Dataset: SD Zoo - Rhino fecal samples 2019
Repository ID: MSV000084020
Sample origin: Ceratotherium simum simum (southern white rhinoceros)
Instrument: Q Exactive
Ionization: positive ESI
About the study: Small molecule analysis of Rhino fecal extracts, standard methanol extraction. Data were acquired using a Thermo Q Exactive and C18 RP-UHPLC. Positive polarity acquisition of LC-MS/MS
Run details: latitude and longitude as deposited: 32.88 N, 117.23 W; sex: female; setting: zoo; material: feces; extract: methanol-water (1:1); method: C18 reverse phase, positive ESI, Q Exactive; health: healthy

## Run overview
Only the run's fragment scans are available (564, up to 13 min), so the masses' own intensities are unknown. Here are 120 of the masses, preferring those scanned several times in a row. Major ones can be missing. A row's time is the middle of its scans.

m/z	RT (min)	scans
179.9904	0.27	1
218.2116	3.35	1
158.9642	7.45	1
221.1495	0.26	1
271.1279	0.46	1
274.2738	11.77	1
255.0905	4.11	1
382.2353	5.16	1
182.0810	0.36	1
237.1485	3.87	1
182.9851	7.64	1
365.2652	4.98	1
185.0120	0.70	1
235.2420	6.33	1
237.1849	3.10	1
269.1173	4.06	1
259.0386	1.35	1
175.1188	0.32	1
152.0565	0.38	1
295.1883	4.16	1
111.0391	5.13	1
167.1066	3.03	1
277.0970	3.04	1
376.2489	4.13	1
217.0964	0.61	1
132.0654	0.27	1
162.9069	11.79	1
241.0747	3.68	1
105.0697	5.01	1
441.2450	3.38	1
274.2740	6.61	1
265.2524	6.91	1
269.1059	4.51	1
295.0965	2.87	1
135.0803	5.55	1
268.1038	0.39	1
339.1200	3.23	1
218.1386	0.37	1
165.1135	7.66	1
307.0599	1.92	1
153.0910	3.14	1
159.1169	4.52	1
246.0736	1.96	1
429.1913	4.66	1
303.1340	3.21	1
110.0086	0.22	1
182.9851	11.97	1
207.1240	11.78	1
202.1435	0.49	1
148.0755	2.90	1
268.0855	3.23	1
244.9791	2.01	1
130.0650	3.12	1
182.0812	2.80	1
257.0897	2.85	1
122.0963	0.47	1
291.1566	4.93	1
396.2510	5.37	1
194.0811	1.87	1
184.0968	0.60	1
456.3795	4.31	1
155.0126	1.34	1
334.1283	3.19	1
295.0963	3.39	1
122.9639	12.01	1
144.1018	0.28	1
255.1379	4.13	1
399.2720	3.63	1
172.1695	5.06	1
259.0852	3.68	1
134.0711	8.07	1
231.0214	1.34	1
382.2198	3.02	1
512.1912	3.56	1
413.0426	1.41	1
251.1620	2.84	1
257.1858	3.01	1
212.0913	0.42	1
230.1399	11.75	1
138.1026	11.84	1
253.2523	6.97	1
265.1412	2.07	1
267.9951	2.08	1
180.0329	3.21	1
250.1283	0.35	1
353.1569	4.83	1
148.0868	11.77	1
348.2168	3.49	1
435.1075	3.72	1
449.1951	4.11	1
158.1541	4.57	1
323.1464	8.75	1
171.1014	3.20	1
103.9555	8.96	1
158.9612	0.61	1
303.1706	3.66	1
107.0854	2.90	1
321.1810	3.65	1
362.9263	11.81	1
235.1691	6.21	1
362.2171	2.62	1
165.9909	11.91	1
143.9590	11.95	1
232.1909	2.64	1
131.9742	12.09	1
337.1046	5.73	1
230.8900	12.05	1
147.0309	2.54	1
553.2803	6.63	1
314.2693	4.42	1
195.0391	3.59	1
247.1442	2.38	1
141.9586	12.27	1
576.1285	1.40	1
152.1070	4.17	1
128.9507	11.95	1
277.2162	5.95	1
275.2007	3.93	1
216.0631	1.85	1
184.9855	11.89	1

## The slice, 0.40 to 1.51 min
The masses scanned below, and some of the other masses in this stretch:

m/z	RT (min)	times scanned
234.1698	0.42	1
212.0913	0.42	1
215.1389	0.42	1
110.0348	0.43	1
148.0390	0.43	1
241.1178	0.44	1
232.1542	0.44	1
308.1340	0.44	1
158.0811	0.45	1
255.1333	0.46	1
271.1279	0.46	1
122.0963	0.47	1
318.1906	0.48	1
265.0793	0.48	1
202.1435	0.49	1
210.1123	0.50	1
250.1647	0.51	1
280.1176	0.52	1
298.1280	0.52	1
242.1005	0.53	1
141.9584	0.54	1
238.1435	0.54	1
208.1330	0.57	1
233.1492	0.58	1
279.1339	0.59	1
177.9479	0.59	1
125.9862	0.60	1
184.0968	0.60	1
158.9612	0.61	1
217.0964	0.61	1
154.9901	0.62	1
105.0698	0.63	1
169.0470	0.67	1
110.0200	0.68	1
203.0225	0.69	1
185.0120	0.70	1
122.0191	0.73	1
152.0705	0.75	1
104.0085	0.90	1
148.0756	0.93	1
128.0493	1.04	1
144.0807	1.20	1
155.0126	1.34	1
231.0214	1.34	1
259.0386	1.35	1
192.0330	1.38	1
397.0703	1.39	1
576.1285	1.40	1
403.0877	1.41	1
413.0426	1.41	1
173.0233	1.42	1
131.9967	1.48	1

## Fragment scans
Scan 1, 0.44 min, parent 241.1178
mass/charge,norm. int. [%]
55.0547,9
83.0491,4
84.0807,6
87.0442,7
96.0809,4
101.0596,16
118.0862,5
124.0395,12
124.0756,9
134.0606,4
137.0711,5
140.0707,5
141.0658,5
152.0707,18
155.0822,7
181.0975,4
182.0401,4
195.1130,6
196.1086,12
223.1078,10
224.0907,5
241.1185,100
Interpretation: Ion formula C11H17N2O4+; adduct and structure open. Confidence 0.91.
Fragment ions:
55.0547 C4H7+
83.0491 C5H7O+
84.0807 C5H10N+
87.0442 C4H7O2+
96.0809 C6H10N+
101.0596 C5H9O2+
118.0862 C5H12NO2+
124.0395 C6H6NO2+
124.0756 C7H10NO+
134.0606 C8H8NO+
137.0711 C7H9N2O+
140.0707 C7H10NO2+
141.0658 C6H9N2O2+
152.0707 C8H10NO2+ loss of C3H7NO2
155.0822 C7H11N2O2+ loss of C4H6O2
181.0975 C9H13N2O2+ loss of C2H4O2
195.1130 C10H15N2O2+ loss of CH2O2
223.1078 C11H15N2O3+ loss of H2O
241.1185 precursor

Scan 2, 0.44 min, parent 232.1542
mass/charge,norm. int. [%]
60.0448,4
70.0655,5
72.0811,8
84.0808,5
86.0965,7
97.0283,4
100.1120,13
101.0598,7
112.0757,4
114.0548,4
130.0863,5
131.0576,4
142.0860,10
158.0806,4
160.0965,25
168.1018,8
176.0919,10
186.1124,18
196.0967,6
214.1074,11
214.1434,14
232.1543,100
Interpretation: Ion formula C11H22NO4+; adduct and structure open. Confidence 0.99.
Fragment ions:
60.0448 C2H6NO+
70.0655 C4H8N+
72.0811 C4H10N+
84.0808 C5H10N+
86.0965 C5H12N+
97.0283 C5H5O2+
100.1120 C6H14N+
101.0598 C5H9O2+
112.0757 C6H10NO+
114.0548 C5H8NO2+
130.0863 C6H12NO2+
142.0860 C7H12NO2+ loss of C4H10O2
158.0806 C7H12NO3+ loss of C4H10O
160.0965 C7H14NO3+ loss of C4H8O
168.1018 C9H14NO2+
176.0919 C7H14NO4+ loss of C4H8
186.1124 C9H16NO3+ loss of C2H6O
214.1434 C11H20NO3+ loss of H2O
232.1543 precursor

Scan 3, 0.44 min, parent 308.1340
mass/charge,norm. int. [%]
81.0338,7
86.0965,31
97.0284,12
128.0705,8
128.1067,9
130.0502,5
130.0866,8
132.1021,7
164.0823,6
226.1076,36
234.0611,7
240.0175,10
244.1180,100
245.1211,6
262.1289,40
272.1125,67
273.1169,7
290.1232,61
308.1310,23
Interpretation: Likely formula C12H21NO8 ([M+H]+, ion C12H22NO8+). Confidence 0.97. Class: Carboxylic acids and derivatives.
Possible structures for C12H21NO8 [M+H]+ (probability):
CC(C)CC(NC(=O)C1OC(O)C(O)C(O)C1O)C(=O)O (in silico) (10%)
other (90%)
Fragment ions:
81.0338 C5H5O+
86.0965 C5H12N+
97.0284 C5H5O2+
128.0705 C6H10NO2+
128.1067 C7H14NO+
130.0502 C5H8NO3+
130.0866 C6H12NO2+
132.1021 C6H14NO2+
226.1076 C11H16NO4+
234.0611 C8H12NO7+ loss of C4H10O
244.1180 C11H18NO5+ loss of CH2O2 + H2O
262.1289 C11H20NO6+ loss of CH2O2
272.1125 C12H18NO6+ loss of 2 H2O
290.1232 C12H20NO7+ loss of H2O
308.1310 precursor

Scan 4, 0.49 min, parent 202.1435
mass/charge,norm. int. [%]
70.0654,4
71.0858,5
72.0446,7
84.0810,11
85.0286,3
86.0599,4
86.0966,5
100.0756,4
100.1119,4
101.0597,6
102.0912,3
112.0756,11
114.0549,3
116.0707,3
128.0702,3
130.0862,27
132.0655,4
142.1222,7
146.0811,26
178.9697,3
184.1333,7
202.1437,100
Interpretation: Ion formula C10H20NO3+; adduct and structure open. Confidence 0.99.
Fragment ions:
70.0654 C4H8N+
71.0858 C5H11+
72.0446 C3H6NO+
84.0810 C5H10N+
85.0286 C4H5O2+
86.0599 C4H8NO+
86.0966 C5H12N+
100.0756 C5H10NO+
100.1119 C6H14N+
101.0597 C5H9O2+
102.0912 C5H12NO+
112.0756 C6H10NO+ loss of C4H10O2
114.0549 C5H8NO2+ loss of C5H12O
116.0707 C5H10NO2+ loss of C5H10O
128.0702 C6H10NO2+ loss of C4H10O
130.0862 C6H12NO2+ loss of C4H8O
132.0655 C5H10NO3+ loss of C5H10
142.1222 C8H16NO+ loss of C2H4O2
146.0811 C6H12NO3+ loss of C4H8
184.1333 C10H18NO2+ loss of H2O
202.1437 precursor

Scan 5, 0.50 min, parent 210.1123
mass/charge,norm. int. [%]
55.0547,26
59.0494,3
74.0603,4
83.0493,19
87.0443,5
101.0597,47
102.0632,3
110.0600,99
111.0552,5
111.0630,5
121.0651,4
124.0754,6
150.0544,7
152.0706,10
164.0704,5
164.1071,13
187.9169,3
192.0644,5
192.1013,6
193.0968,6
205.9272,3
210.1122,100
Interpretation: Ion formula C11H16NO3+; adduct and structure open. Confidence 0.99.
Possible structures for C11H15NO3 [M+H]+ (probability):
5-(4-methyl-2-oxo-1-pyridinyl)pentanoic acid, Cc1ccn(CCCCC(=O)O)c(=O)c1 (6%)
5-(3-methyl-2-oxo-1-pyridinyl)pentanoic acid, Cc1cccn(CCCCC(=O)O)c1=O (4%)
other (90%)
Fragment ions:
55.0547 C4H7+
74.0603 C3H8NO+
83.0493 C5H7O+
87.0443 C4H7O2+
101.0597 C5H9O2+
110.0600 C6H8NO+
124.0754 C7H10NO+ loss of C4H6O2
150.0544 C8H8NO2+ loss of C3H8O
152.0706 C8H10NO2+ loss of C3H6O
164.0704 C9H10NO2+ loss of C2H6O
164.1071 C10H14NO+ loss of CH2O2
192.1013 C11H14NO2+ loss of H2O
210.1122 precursor

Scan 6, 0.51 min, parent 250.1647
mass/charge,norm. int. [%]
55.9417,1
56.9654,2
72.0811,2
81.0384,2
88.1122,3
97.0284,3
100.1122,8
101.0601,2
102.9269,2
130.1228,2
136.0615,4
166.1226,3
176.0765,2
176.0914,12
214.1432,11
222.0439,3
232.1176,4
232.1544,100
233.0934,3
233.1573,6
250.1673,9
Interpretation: Likely formula C11H23NO5 ([M+H]+, ion C11H24NO5+). Confidence 0.98. Class: Organooxygen compounds.
Possible structures for C11H23NO5 [M+H]+ (probability):
3,4,5,6-tetrahydroxy-2-(pentylamino)hexanal, CCCCCNC(C=O)C(O)C(O)C(O)CO (9%)
CC(C)CCNCC1OC(O)(CO)C(O)C1O (4%)
CC(C)CCNC(C=O)C(O)C(O)C(O)CO (in silico) (3%)
other (84%)
Fragment ions:
100.1122 C6H14N+
176.0914 C7H14NO4+ loss of C4H10O
214.1432 C11H20NO3+ loss of 2 H2O
232.1544 C11H22NO4+ loss of H2O
250.1673 precursor

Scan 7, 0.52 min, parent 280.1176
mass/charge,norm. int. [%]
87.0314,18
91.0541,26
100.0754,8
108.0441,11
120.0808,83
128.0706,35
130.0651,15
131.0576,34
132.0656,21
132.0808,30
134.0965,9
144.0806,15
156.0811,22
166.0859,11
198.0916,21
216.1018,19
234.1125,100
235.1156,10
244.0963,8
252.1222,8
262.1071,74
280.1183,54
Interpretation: Ion formula C14H18NO5+; adduct and structure open. Confidence 0.99. Class: Carboxylic acids and derivatives.
Fragment ions:
91.0541 C7H7+
100.0754 C5H10NO+
108.0441 C6H6NO+
120.0808 C8H10N+
128.0706 C6H10NO2+
130.0651 C9H8N+
132.0656 C5H10NO3+
132.0808 C9H10N+
134.0965 C9H12N+
144.0806 C10H10N+
156.0811 C11H10N+
166.0859 C9H12NO2+
198.0916 C13H12NO+
216.1018 C13H14NO2+ loss of CH2O2 + H2O
234.1125 C13H16NO3+ loss of CH2O2
244.0963 C14H14NO3+ loss of 2 H2O
252.1222 C13H18NO4+ loss of CO
262.1071 C14H16NO4+ loss of H2O
280.1183 precursor

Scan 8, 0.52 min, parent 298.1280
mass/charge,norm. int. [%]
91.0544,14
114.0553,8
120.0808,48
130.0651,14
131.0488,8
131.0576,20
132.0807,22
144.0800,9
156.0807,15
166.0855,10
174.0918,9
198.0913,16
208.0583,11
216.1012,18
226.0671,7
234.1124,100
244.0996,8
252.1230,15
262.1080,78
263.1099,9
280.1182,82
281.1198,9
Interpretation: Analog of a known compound (O=CC(NC(Cc1ccccc1)C(=O)O)C(O)C(O)C(O)CO); mass difference -30.0106, -CH2O. Likely C14H19NO6, observed as [M+H]+. The formula is firmer than the structure.
Fragment ions:
91.0544 C7H7+
114.0553 C5H8NO2+
120.0808 C8H10N+
130.0651 C9H8N+
131.0488 C9H7O+
132.0807 C9H10N+
144.0800 C10H10N+
156.0807 C11H10N+
166.0855 C9H12NO2+
174.0918 C11H12NO+
198.0913 C13H12NO+
216.1012 C13H14NO2+
234.1124 C13H16NO3+ loss of CH2O2 + H2O
252.1230 C13H18NO4+ loss of CH2O2
262.1080 C14H16NO4+ loss of 2 H2O
280.1182 C14H18NO5+ loss of H2O

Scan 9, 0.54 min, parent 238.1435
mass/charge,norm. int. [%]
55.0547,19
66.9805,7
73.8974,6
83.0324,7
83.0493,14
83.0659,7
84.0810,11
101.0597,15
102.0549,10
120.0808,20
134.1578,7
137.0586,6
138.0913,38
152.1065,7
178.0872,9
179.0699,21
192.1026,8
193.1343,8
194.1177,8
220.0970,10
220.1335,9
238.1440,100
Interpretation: Ion formula C13H20NO3+; adduct and structure open. Confidence 0.99.
Possible structures for C13H19NO3 [M+H]+ (probability):
7-Angelylretronecine, CC=C(C)C(=O)OC1CCN2CC=C(CO)C12 (38%)
CC=C(C)C(=O)OCC1=CCN2CCC(O)C12 (7%)
CC=C(C)C(=O)OCC1=CCN2CC(O)CC12 (6%)
CC=C(C)C(=O)OC1CC2C(CO)=CCN2C1 (5%)
other (44%)
Fragment ions:
55.0547 C4H7+
83.0493 C5H7O+
84.0810 C5H10N+
101.0597 C5H9O2+
102.0549 C4H8NO2+
120.0808 C8H10N+
138.0913 C8H12NO+
152.1065 C9H14NO+ loss of C4H6O2
178.0872 C10H12NO2+ loss of C3H8O
179.0699 C10H11O3+ loss of C3H9N
192.1026 C11H14NO2+ loss of C2H6O
194.1177 C11H16NO2+ loss of C2H4O
220.1335 C13H18NO2+ loss of H2O
238.1440 precursor

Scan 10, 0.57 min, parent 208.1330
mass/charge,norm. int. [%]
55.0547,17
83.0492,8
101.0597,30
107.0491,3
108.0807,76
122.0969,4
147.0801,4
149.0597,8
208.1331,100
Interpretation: Ion formula C12H18NO2+; adduct and structure open. Confidence 1.00.
Fragment ions:
55.0547 C4H7+
83.0492 C5H7O+
101.0597 C5H9O2+
107.0491 C7H7O+
108.0807 C7H10N+
122.0969 C8H12N+ loss of C4H6O2
147.0801 C10H11O+ loss of C2H7NO
149.0597 C9H9O2+ loss of C3H9N
208.1331 precursor

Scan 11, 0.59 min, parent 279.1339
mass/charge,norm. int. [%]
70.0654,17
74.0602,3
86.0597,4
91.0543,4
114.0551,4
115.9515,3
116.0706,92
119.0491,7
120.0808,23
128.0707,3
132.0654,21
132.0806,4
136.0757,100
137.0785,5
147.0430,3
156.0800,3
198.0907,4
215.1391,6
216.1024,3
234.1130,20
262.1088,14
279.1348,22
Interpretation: Neutral formula C14H18N2O4 ([M+H]+); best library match tyrosyl-proline, SMILES NC(Cc1ccc(O)cc1)C(=O)N1CCCC1C(=O)O. Class: Organic acids and derivatives > Carboxylic acids and derivatives.
Fragment ions:
70.0654 C4H8N+ pyrrolinium (proline/pyrrolidine immonium)
91.0543 C7H7+ benzyl/tropylium
114.0551 C5H8NO2+ from *N1CCCC1C(=O)O
116.0706 C5H10NO2+ from *N1CCCC1C(=O)O
119.0491 C8H7O+
120.0808 C8H10N+ phenylalanine immonium
132.0654 C5H10NO3+
132.0806 C9H10N+
136.0757 C8H10NO+ tyrosine immonium
156.0800 C11H10N+
198.0907 C13H12NO+
216.1024 C13H14NO2+ loss of CH5NO2
234.1130 C13H16NO3+ loss of CH3NO
279.1348 precursor

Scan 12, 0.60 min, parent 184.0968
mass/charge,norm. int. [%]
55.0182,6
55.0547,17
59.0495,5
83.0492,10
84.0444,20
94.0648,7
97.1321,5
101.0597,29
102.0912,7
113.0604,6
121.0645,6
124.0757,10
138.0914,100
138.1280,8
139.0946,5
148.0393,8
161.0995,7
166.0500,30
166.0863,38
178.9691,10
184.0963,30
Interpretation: Ion formula C9H14NO3+; adduct and structure open. Confidence 1.00.
Fragment ions:
55.0182 C3H3O+
55.0547 C4H7+
59.0495 C3H7O+
83.0492 C5H7O+
84.0444 C4H6NO+
94.0648 C6H8N+ loss of C3H6O3
101.0597 C5H9O2+ loss of C4H5NO
102.0912 C5H12NO+ loss of C4H2O2
113.0604 C6H9O2+ loss of C3H5NO
121.0645 C8H9O+ loss of CH5NO2
124.0757 C7H10NO+ loss of C2H4O2
138.0914 C8H12NO+ loss of CH2O2
166.0863 C9H12NO2+ loss of H2O
184.0963 precursor

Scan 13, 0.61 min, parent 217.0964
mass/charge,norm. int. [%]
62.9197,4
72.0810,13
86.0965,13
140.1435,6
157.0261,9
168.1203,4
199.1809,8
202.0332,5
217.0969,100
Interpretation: Tentative composition C12H13N2O2+. A better scan would help confirm this.

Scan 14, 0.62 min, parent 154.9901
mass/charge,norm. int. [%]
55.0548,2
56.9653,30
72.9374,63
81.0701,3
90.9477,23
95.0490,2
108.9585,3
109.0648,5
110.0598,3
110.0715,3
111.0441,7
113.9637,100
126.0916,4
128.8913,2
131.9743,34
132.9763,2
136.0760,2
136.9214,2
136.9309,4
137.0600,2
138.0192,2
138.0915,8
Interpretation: Reads as inorganic or metal-containing ion. Confidence 0.80.

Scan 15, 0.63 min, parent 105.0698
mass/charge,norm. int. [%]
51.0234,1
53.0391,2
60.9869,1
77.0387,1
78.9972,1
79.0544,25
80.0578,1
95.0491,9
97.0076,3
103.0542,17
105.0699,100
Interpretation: Ion formula C8H9+; adduct and structure open.

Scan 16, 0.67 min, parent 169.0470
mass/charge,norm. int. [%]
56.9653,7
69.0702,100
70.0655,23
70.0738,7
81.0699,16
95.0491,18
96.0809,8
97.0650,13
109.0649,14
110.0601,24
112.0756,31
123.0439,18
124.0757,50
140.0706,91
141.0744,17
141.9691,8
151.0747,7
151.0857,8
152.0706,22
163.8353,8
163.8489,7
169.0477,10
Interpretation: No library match. No formula scored well. Low-mass fragments fit 97.0650 C6H9O+, 69.0702 C5H9+.

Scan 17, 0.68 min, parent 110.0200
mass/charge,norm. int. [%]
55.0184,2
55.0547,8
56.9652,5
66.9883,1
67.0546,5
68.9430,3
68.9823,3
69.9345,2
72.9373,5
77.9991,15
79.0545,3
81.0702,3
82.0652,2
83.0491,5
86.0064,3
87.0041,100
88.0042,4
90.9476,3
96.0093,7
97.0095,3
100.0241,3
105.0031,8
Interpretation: Reads as inorganic or metal-containing ion. A better scan would help confirm this. Confidence 0.89.

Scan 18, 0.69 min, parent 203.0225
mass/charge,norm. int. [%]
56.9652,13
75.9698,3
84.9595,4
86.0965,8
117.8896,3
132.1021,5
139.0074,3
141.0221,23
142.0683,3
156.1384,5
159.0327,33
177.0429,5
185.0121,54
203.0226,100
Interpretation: Probably not a sample metabolite as such: calcium adduct ion, CaC6H11O5+. Confidence 0.80.

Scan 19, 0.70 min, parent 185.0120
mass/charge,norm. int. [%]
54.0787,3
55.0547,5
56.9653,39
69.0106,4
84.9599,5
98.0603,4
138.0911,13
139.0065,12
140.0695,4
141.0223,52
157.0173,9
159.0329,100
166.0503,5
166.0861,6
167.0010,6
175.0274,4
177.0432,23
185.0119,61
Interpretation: Probably not a sample metabolite as such: calcium adduct ion, CaC6H9O4+. Confidence 0.71.

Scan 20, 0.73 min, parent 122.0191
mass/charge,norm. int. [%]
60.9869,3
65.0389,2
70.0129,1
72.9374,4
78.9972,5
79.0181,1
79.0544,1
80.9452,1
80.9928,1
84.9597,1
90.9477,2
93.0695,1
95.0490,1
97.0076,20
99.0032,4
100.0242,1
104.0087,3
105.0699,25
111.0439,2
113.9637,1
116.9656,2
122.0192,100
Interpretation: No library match. No formula scored well. Neutral losses: H2O to 104.0087.

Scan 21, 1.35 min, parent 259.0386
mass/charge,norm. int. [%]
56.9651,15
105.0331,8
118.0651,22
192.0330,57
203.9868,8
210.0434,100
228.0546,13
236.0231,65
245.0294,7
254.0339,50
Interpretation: Reads as metal adduct ion. Confidence 0.66.

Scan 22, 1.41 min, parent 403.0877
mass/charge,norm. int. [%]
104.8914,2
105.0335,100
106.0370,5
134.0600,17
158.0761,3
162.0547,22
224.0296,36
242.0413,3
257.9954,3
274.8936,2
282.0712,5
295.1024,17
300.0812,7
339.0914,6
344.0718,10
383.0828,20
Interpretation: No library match. Formula candidates: C20H20ClN2O3S+, score 0.16. Neutral losses: HF to 383.0828.

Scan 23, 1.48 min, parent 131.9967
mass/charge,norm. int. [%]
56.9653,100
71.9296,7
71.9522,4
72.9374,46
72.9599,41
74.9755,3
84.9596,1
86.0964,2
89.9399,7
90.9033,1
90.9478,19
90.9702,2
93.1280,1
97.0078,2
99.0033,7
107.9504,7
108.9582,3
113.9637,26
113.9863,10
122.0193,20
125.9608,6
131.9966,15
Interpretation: Reads as inorganic or metal-containing ion. Confidence 0.65.

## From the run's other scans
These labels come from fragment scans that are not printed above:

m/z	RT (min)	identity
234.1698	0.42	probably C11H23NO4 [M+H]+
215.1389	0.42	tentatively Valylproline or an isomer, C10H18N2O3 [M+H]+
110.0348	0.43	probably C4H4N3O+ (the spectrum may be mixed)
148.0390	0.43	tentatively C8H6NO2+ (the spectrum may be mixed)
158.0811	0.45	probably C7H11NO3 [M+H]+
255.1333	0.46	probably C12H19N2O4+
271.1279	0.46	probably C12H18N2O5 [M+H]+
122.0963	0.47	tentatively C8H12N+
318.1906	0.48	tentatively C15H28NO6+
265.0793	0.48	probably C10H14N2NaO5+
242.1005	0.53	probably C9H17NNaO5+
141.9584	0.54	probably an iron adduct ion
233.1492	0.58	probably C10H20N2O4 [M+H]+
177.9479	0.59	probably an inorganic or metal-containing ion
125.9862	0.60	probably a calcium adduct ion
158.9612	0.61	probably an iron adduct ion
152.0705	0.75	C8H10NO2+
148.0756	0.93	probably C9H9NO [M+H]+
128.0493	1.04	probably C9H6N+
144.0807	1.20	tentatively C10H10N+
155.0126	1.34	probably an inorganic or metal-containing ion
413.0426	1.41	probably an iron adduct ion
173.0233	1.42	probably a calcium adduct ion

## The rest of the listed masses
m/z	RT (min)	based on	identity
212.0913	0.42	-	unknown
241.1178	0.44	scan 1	C11H17N2O4+
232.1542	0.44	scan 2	C11H22NO4+
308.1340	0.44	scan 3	probably C12H21NO8 [M+H]+
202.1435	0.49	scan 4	C10H20NO3+
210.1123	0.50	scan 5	C11H16NO3+
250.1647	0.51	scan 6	probably C11H23NO5 [M+H]+
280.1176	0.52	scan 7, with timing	probably [M+H-H2O]+ of the molecule that gives 298.1280 (C14H19NO6)
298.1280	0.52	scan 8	probably C14H19NO6 [M+H]+
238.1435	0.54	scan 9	C13H20NO3+
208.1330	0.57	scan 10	C12H18NO2+
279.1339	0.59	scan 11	putatively tyrosyl-proline, C14H18N2O4 [M+H]+
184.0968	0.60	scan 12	C9H14NO3+
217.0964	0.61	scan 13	tentatively C12H13N2O2+
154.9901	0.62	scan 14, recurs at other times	probably an inorganic or metal-containing ion (perhaps background, or a peak's tail)
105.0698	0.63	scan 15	probably C8H9+
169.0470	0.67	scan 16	unknown
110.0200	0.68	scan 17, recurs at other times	probably an inorganic or metal-containing ion (perhaps background, or a peak's tail)
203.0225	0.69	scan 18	probably a calcium adduct ion
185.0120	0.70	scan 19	probably a calcium adduct ion
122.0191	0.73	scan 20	unknown
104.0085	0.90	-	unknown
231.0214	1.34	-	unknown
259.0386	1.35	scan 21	probably a metal adduct ion
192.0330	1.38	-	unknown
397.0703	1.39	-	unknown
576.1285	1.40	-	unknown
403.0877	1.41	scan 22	unknown
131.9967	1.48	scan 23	probably an inorganic or metal-containing ion

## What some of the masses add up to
- At 0.52 min, 2 masses probably come from one molecule, C14H19NO6: 298.1280 [M+H]+ and 280.1176 [M+H-H2O]+.